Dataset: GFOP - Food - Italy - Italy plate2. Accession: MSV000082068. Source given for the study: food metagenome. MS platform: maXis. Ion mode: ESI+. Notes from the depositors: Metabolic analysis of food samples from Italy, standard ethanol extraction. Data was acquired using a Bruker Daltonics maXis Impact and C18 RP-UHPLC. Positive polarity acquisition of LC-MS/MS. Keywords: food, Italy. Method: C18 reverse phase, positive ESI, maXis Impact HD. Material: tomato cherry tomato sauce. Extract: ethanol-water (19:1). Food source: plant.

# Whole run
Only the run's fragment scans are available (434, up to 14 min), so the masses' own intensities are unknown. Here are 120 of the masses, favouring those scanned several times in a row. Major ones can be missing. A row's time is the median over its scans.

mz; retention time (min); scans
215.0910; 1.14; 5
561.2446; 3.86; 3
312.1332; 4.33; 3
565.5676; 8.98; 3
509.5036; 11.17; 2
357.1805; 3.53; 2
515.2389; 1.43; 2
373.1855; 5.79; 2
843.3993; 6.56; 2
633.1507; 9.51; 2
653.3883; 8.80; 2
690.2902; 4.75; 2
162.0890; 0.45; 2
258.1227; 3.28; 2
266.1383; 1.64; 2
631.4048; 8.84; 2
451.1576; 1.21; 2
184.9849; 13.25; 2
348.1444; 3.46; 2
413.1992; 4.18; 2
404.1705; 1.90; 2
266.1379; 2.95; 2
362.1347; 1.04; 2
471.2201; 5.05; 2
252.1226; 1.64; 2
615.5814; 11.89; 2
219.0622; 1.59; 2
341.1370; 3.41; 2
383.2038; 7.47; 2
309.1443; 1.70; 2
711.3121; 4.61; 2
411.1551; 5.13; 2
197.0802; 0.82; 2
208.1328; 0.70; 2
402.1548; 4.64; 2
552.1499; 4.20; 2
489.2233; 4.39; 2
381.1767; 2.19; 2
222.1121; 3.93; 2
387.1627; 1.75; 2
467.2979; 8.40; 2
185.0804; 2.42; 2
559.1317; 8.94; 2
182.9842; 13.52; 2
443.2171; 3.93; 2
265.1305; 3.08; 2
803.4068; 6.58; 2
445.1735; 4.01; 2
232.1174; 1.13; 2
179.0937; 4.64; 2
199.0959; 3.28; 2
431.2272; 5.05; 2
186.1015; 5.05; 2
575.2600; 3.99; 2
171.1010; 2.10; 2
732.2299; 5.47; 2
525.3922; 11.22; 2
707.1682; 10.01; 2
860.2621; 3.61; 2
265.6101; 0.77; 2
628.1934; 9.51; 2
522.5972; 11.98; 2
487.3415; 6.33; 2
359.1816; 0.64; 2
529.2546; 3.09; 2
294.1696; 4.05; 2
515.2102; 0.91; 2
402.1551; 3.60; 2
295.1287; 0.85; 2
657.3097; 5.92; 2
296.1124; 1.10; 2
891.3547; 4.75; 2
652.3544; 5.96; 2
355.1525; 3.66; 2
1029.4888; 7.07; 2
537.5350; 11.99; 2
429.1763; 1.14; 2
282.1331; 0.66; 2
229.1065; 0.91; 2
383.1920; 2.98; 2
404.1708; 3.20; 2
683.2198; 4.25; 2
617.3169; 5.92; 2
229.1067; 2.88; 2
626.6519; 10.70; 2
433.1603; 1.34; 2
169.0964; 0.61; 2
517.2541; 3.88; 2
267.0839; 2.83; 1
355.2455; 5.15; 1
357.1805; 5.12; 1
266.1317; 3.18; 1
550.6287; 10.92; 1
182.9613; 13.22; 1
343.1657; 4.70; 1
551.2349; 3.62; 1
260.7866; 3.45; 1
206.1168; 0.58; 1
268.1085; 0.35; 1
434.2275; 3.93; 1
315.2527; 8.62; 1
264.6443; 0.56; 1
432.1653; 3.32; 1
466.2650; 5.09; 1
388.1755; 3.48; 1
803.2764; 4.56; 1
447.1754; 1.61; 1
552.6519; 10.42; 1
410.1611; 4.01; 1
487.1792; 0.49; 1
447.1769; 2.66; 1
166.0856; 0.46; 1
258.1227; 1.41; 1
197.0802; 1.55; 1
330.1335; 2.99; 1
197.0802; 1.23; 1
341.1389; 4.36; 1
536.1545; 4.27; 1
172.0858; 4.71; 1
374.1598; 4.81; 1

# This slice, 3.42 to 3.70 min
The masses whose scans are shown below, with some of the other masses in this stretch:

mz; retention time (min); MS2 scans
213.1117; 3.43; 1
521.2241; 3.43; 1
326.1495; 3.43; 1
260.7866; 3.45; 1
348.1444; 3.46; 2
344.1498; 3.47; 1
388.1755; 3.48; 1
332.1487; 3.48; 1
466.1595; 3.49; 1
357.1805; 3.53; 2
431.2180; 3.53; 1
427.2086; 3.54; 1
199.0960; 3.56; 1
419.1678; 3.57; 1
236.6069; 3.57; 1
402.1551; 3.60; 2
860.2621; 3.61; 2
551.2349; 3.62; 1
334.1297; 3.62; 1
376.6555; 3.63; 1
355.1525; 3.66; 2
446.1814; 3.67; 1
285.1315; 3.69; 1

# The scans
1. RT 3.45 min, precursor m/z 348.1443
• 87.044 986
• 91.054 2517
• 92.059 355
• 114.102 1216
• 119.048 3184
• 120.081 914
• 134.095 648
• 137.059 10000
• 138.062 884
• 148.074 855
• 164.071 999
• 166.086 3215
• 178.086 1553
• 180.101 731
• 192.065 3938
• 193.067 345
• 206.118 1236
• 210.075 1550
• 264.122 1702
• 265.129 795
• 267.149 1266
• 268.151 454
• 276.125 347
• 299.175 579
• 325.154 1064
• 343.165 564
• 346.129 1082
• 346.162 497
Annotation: Composition C18H22NO6+; not identified further.
Peaks: 264.122: C14H18NO4+ (C4H4O2 lost); 210.075: C10H12NO4+; 206.118: C12H16NO2+; 192.065: C10H10NO3+; 180.101: C10H14NO2+; 178.086: C10H12NO2+; 166.086: C9H12NO2+; 134.095: C9H12N+; 120.081: C8H10N+; 119.048: C8H7O+; 91.054: C7H7+; 87.044: C4H7O2+

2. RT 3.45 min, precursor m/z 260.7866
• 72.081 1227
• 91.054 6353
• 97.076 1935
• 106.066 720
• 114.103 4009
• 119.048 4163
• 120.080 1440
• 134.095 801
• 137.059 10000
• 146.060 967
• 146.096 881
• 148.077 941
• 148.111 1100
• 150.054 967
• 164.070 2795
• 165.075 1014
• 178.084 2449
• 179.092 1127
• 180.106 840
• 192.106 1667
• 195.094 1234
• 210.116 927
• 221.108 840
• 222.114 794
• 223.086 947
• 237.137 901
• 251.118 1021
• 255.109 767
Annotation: Formula: undetermined. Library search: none.

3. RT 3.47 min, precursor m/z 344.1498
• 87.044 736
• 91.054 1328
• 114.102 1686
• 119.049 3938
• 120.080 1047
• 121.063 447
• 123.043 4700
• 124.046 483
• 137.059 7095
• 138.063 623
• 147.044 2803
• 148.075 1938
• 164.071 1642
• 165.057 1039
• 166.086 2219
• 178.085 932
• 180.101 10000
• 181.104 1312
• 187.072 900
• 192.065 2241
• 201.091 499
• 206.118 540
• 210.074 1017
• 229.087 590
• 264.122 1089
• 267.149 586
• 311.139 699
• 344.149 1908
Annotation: Likely formula C19H21NO5 ([M+H]+, ion C19H22NO5+).
Peaks: 344.149: C19H22NO5+ precursor; 264.122: C14H18NO4+ (C5H4O lost); 210.074: C10H12NO4+; 206.118: C12H16NO2+; 201.091: C13H13O2+; 192.065: C10H10NO3+; 180.101: C10H14NO2+; 178.085: C10H12NO2+; 166.086: C9H12NO2+; 165.057: C12H7N+•; 148.075: C9H10NO+; 147.044: C9H7O2+; 123.043: C7H7O2+; 121.063: C8H9O+; 120.080: C8H10N+; 119.049: C8H7O+; 91.054: C7H7+; 87.044: C4H7O2+

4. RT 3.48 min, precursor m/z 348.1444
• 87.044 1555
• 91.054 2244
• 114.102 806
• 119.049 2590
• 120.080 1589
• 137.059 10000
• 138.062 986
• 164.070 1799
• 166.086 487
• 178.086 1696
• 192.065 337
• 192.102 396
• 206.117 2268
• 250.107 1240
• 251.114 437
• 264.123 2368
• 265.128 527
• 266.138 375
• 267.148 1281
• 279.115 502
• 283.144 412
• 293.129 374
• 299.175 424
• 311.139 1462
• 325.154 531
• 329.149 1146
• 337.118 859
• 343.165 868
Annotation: Composition C18H22NO6+; not identified further.
Peaks: 264.123: C14H18NO4+ (C4H4O2 lost); 250.107: C13H16NO4+ (C5H6O2 lost); 206.117: C12H16NO2+; 178.086: C10H12NO2+; 166.086: C9H12NO2+; 120.080: C8H10N+; 119.049: C8H7O+; 91.054: C7H7+; 87.044: C4H7O2+

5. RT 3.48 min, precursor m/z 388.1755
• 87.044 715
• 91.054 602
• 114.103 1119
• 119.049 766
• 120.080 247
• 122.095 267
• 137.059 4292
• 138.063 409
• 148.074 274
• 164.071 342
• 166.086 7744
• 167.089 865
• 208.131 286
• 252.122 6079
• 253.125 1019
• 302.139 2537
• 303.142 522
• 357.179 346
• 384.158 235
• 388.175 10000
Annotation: Ion formula probably C21H26NO6+.
Peaks: 388.175: C21H26NO6+ precursor; 302.139: C17H20NO4+ (C4H6O2 lost); 252.122: C13H18NO4+; 166.086: C9H12NO2+; 119.049: C8H7O+; 91.054: C7H7+; 87.044: C4H7O2+

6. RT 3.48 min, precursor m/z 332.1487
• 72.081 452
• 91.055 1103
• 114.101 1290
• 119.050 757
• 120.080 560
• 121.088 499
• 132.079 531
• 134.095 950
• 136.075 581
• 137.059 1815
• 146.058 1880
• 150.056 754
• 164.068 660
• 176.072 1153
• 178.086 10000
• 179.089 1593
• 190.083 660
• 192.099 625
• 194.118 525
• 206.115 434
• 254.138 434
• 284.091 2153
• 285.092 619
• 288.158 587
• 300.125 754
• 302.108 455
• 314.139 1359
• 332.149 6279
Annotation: Likely formula C18H21NO5 ([M+H]+, ion C18H22NO5+).
Peaks: 332.149: C18H22NO5+ precursor; 288.158: C17H22NO3+ (CO2 lost); 284.091: C16H14NO4+; 206.115: C12H16NO2+; 178.086: C10H12NO2+; 136.075: C8H10NO+; 134.095: C9H12N+; 120.080: C8H10N+; 91.055: C7H7+; 72.081: C4H10N+

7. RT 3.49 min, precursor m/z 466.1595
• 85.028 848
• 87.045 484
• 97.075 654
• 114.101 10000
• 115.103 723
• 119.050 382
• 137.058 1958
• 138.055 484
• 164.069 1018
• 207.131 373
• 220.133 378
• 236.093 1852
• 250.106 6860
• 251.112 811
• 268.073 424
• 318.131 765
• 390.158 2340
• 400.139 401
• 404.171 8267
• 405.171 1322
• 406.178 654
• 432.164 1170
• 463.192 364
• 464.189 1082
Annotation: By mass alone: 114.101 C5H12N3+, 85.028 C4H5O2+. Formula: undetermined. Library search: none.

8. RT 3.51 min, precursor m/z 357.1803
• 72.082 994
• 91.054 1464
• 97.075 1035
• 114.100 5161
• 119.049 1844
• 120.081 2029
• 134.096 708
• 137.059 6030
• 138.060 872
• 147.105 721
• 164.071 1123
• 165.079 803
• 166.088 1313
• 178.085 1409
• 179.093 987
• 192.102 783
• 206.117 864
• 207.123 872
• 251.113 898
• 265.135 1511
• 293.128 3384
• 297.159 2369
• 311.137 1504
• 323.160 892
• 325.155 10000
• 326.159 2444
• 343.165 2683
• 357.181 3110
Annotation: Ion formula probably C20H25N2O4+.
Peaks: 357.181: C20H25N2O4+ precursor; 343.165: C19H23N2O4+ (CH2 lost); 311.137: C18H19N2O3+ (C2H6O lost); 297.159: C18H21N2O2+ (C2H4O2 lost); 293.128: C18H17N2O2+; 206.117: C12H16NO2+; 192.102: C11H14NO2+; 178.085: C10H12NO2+; 134.096: C9H12N+; 120.081: C8H10N+; 119.049: C8H7O+; 97.075: C5H9N2+; 91.054: C7H7+
Candidates for C20H24N2O4 [M+H]+, with the chance of each: COC(=O)c1cncc(CCC(C)c2cncc(C(=O)OC)c2C)c1C (21%); Scholaricine, COC(=O)C1=C2Nc3c(O)cccc3C23CCN2CC(C(C)O)C1CC23 (4%); not listed (75%)

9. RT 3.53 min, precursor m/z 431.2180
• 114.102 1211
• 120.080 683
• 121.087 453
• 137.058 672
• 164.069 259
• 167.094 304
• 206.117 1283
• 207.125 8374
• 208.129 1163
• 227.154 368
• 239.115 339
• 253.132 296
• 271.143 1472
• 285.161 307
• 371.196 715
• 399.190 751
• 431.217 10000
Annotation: By mass alone: 120.080 C8H10N+. Tentative formulas, best first: C23H31N2O6+ 0.44. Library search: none.

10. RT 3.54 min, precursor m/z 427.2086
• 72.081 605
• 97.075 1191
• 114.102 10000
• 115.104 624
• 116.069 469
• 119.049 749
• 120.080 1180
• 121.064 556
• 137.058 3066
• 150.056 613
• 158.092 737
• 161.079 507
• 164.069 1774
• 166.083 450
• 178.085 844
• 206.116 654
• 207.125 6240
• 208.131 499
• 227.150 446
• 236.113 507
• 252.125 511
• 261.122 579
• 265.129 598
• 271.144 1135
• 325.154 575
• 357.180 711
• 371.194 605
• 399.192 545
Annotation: By mass alone: 120.080 C8H10N+, 72.081 C4H10N+. Formula: undetermined. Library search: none.

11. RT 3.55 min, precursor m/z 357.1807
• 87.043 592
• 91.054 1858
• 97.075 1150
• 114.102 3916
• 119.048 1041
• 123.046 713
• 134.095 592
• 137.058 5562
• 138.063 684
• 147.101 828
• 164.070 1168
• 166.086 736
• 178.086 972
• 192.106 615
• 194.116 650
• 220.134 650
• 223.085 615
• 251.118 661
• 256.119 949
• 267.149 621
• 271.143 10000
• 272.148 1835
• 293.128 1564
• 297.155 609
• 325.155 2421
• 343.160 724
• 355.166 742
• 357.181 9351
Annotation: By mass alone: 134.095 C9H12N+, 97.075 C5H9N2+, 91.054 C7H7+, 87.043 C4H7O2+. Commonly read as 91.054 (benzyl or tropylium), though other structures fit. Formula: undetermined. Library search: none.

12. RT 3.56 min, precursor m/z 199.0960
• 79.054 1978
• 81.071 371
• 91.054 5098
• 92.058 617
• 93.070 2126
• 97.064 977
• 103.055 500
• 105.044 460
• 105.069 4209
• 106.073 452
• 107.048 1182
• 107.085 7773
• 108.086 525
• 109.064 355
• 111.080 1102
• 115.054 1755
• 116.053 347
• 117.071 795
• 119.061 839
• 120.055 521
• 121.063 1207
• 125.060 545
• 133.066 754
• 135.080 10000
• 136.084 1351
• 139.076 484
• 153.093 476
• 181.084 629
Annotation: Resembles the [M+H]+ spectrum of Loliolide (CC1(C)CC(O)CC2(C)OC(=O)C=C12, m/z 197.1172); the precursor differs by +O -CH2. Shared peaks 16, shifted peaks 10. Formula C10H14O4, [M+H]+. The formula is firmer than the structure.
Peaks: 181.084: C10H13O3+ (H2O lost); 135.080: C9H11O+ (CH2O2 + H2O lost); 121.063: C8H9O+ (C2H6O3 lost); 115.054: C9H7+; 111.080: C7H11O+ (C3H4O3 lost); 109.064: C7H9O+ (C3H6O3 lost); 107.085: C8H11+ (C2H4O4 lost); 107.048: C7H7O+ (C3H8O3 lost); 105.069: C8H9+ (C2H6O4 lost); 97.064: C6H9O+; 93.070: C7H9+; 91.054: C7H7+; 79.054: C6H7+

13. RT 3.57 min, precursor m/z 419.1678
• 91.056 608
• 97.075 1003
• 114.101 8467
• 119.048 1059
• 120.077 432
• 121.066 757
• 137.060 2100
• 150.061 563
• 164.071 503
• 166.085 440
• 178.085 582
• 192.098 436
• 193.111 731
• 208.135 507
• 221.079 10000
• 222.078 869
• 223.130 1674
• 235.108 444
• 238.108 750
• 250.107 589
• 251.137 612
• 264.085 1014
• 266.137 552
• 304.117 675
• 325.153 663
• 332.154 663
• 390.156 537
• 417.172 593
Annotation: Appears at about the same time as scan 12, and the two masses fit one molecule, C10H14O4, as [M+H]+ there and [2M+Na]+ here. Without that clue: By mass alone: 114.101 C5H12N3+, 97.075 C5H9N2+. Formula: undetermined. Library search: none.

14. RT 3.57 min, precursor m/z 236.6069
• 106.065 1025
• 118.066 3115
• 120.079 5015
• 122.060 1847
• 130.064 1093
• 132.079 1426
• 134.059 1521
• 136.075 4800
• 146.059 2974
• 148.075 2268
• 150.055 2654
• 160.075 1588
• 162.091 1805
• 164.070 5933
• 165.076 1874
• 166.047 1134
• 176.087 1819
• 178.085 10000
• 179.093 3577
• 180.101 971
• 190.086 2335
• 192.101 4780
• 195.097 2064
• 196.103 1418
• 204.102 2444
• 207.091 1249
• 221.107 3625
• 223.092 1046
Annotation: Formula: undetermined. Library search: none.

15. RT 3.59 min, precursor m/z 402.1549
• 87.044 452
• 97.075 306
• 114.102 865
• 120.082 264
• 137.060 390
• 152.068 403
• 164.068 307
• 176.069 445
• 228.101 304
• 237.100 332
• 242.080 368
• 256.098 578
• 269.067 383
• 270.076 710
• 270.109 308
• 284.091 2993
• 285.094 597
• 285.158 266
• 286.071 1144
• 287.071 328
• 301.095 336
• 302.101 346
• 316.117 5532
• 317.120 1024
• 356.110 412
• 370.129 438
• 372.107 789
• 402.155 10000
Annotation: By mass alone: 97.075 C5H9N2+, 87.044 C4H7O2+. Formula: undetermined. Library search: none.

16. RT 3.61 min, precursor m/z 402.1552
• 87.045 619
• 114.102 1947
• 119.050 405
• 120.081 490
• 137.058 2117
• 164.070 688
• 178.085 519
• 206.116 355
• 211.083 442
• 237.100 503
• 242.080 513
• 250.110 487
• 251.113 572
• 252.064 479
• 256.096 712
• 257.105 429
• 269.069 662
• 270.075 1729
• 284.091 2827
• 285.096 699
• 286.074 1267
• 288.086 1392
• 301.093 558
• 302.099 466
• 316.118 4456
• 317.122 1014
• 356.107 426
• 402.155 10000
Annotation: Neutral losses: C6H10O4 to 256.096. By mass alone: 120.081 C8H10N+. Formula: undetermined. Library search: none.

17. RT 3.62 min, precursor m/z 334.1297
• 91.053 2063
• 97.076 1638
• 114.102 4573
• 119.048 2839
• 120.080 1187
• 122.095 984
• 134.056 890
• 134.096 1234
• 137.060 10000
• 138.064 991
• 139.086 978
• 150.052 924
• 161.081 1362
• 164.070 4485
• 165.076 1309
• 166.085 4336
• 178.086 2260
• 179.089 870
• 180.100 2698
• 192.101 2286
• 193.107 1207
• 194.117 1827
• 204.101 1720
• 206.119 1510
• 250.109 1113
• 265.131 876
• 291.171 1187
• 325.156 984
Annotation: Likely formula C17H19NO6 ([M+H]+, ion C17H20NO6+).
Peaks: 204.101: C12H14NO2+; 194.117: C11H16NO2+; 192.101: C11H14NO2+; 178.086: C10H12NO2+; 166.085: C9H12NO2+; 134.096: C9H12N+; 122.095: C8H12N+; 120.080: C8H10N+; 119.048: C8H7O+; 91.053: C7H7+

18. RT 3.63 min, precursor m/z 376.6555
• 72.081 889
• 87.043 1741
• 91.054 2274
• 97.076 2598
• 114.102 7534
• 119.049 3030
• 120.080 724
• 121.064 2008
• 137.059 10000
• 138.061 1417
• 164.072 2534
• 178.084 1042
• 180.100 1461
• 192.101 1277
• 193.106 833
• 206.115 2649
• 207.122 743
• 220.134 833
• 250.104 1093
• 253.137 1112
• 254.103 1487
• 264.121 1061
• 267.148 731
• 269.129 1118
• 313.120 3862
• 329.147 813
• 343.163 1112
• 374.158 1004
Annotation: By mass alone: 120.080 C8H10N+, 97.076 C5H9N2+, 91.054 C7H7+, 87.043 C4H7O2+, 72.081 C4H10N+. Commonly read as 91.054 (benzyl or tropylium), though other structures fit. Formula: undetermined. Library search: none.

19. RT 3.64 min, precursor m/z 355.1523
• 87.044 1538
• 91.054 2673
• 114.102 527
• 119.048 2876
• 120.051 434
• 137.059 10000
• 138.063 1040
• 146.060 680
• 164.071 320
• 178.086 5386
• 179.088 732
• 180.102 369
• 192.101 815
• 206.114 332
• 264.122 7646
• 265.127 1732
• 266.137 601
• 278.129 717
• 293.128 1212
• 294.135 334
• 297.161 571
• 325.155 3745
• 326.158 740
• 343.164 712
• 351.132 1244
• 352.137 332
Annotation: By mass alone: 114.102 C5H12N3+, 91.054 C7H7+, 87.044 C4H7O2+. Commonly read as 91.054 (benzyl or tropylium), though other structures fit. Formula: undetermined. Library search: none.

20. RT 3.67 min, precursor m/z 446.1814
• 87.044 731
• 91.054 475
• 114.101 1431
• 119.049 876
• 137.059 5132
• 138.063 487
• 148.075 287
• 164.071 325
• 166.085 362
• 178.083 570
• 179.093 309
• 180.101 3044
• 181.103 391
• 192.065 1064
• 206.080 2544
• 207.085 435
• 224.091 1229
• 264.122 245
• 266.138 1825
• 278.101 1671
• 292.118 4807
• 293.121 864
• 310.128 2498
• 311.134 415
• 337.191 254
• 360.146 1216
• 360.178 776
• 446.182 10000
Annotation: Neutral losses: C3H2O3 to 360.178. Tentative formulas, best first: C23H28NO8+ 0.72. If C23H28NO8+: peaks explained: 360.178 C20H26NO5+, 310.128 C15H20NO6+, 292.118 C15H18NO5+, 278.101 C14H16NO5+, 266.138 C14H20NO4+, 264.122 C14H18NO4+, 224.091 C11H14NO4+, 206.080 C11H12NO3+, 192.065 C10H10NO3+, 180.101 C10H14NO2+, 166.085 C9H12NO2+, 119.049 C8H7O+, 91.054 C7H7+, 87.044 C4H7O2+. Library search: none.

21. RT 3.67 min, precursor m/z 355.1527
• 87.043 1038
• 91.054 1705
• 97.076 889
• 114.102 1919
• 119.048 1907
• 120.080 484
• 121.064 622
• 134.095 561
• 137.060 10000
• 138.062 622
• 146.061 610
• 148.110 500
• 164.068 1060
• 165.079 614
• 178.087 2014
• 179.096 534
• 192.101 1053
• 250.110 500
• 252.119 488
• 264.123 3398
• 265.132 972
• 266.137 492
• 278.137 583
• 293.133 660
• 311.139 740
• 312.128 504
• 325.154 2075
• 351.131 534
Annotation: By mass alone: 134.095 C9H12N+, 97.076 C5H9N2+, 91.054 C7H7+, 87.043 C4H7O2+. Commonly read as 91.054 (benzyl or tropylium), though other structures fit. Formula: undetermined. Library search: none.

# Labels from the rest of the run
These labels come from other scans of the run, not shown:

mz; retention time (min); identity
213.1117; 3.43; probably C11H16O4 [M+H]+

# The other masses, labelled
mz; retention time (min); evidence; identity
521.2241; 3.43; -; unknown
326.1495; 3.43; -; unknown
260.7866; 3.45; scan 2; unknown
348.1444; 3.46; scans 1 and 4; C18H22NO6+
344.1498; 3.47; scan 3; probably C19H21NO5 [M+H]+
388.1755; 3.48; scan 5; tentatively C21H26NO6+
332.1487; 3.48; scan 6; probably C18H21NO5 [M+H]+
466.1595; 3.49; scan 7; unknown
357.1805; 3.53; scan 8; tentatively C20H25N2O4+
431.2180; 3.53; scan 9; unknown
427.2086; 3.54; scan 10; unknown
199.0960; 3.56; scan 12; probably C10H14O4 [M+H]+
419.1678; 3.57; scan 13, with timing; probably [2M+Na]+ of the molecule that gives 199.0960 (C10H14O4)
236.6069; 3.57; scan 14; unknown
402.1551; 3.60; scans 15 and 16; unknown
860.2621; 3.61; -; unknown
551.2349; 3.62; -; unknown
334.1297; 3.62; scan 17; probably C17H19NO6 [M+H]+
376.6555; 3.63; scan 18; unknown
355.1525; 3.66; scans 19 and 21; unknown
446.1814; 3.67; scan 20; unknown
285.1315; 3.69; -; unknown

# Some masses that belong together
- At 3.56 min, 2 masses probably come from one molecule, C10H14O4: 199.0960 [M+H]+ and 419.1678 [2M+Na]+.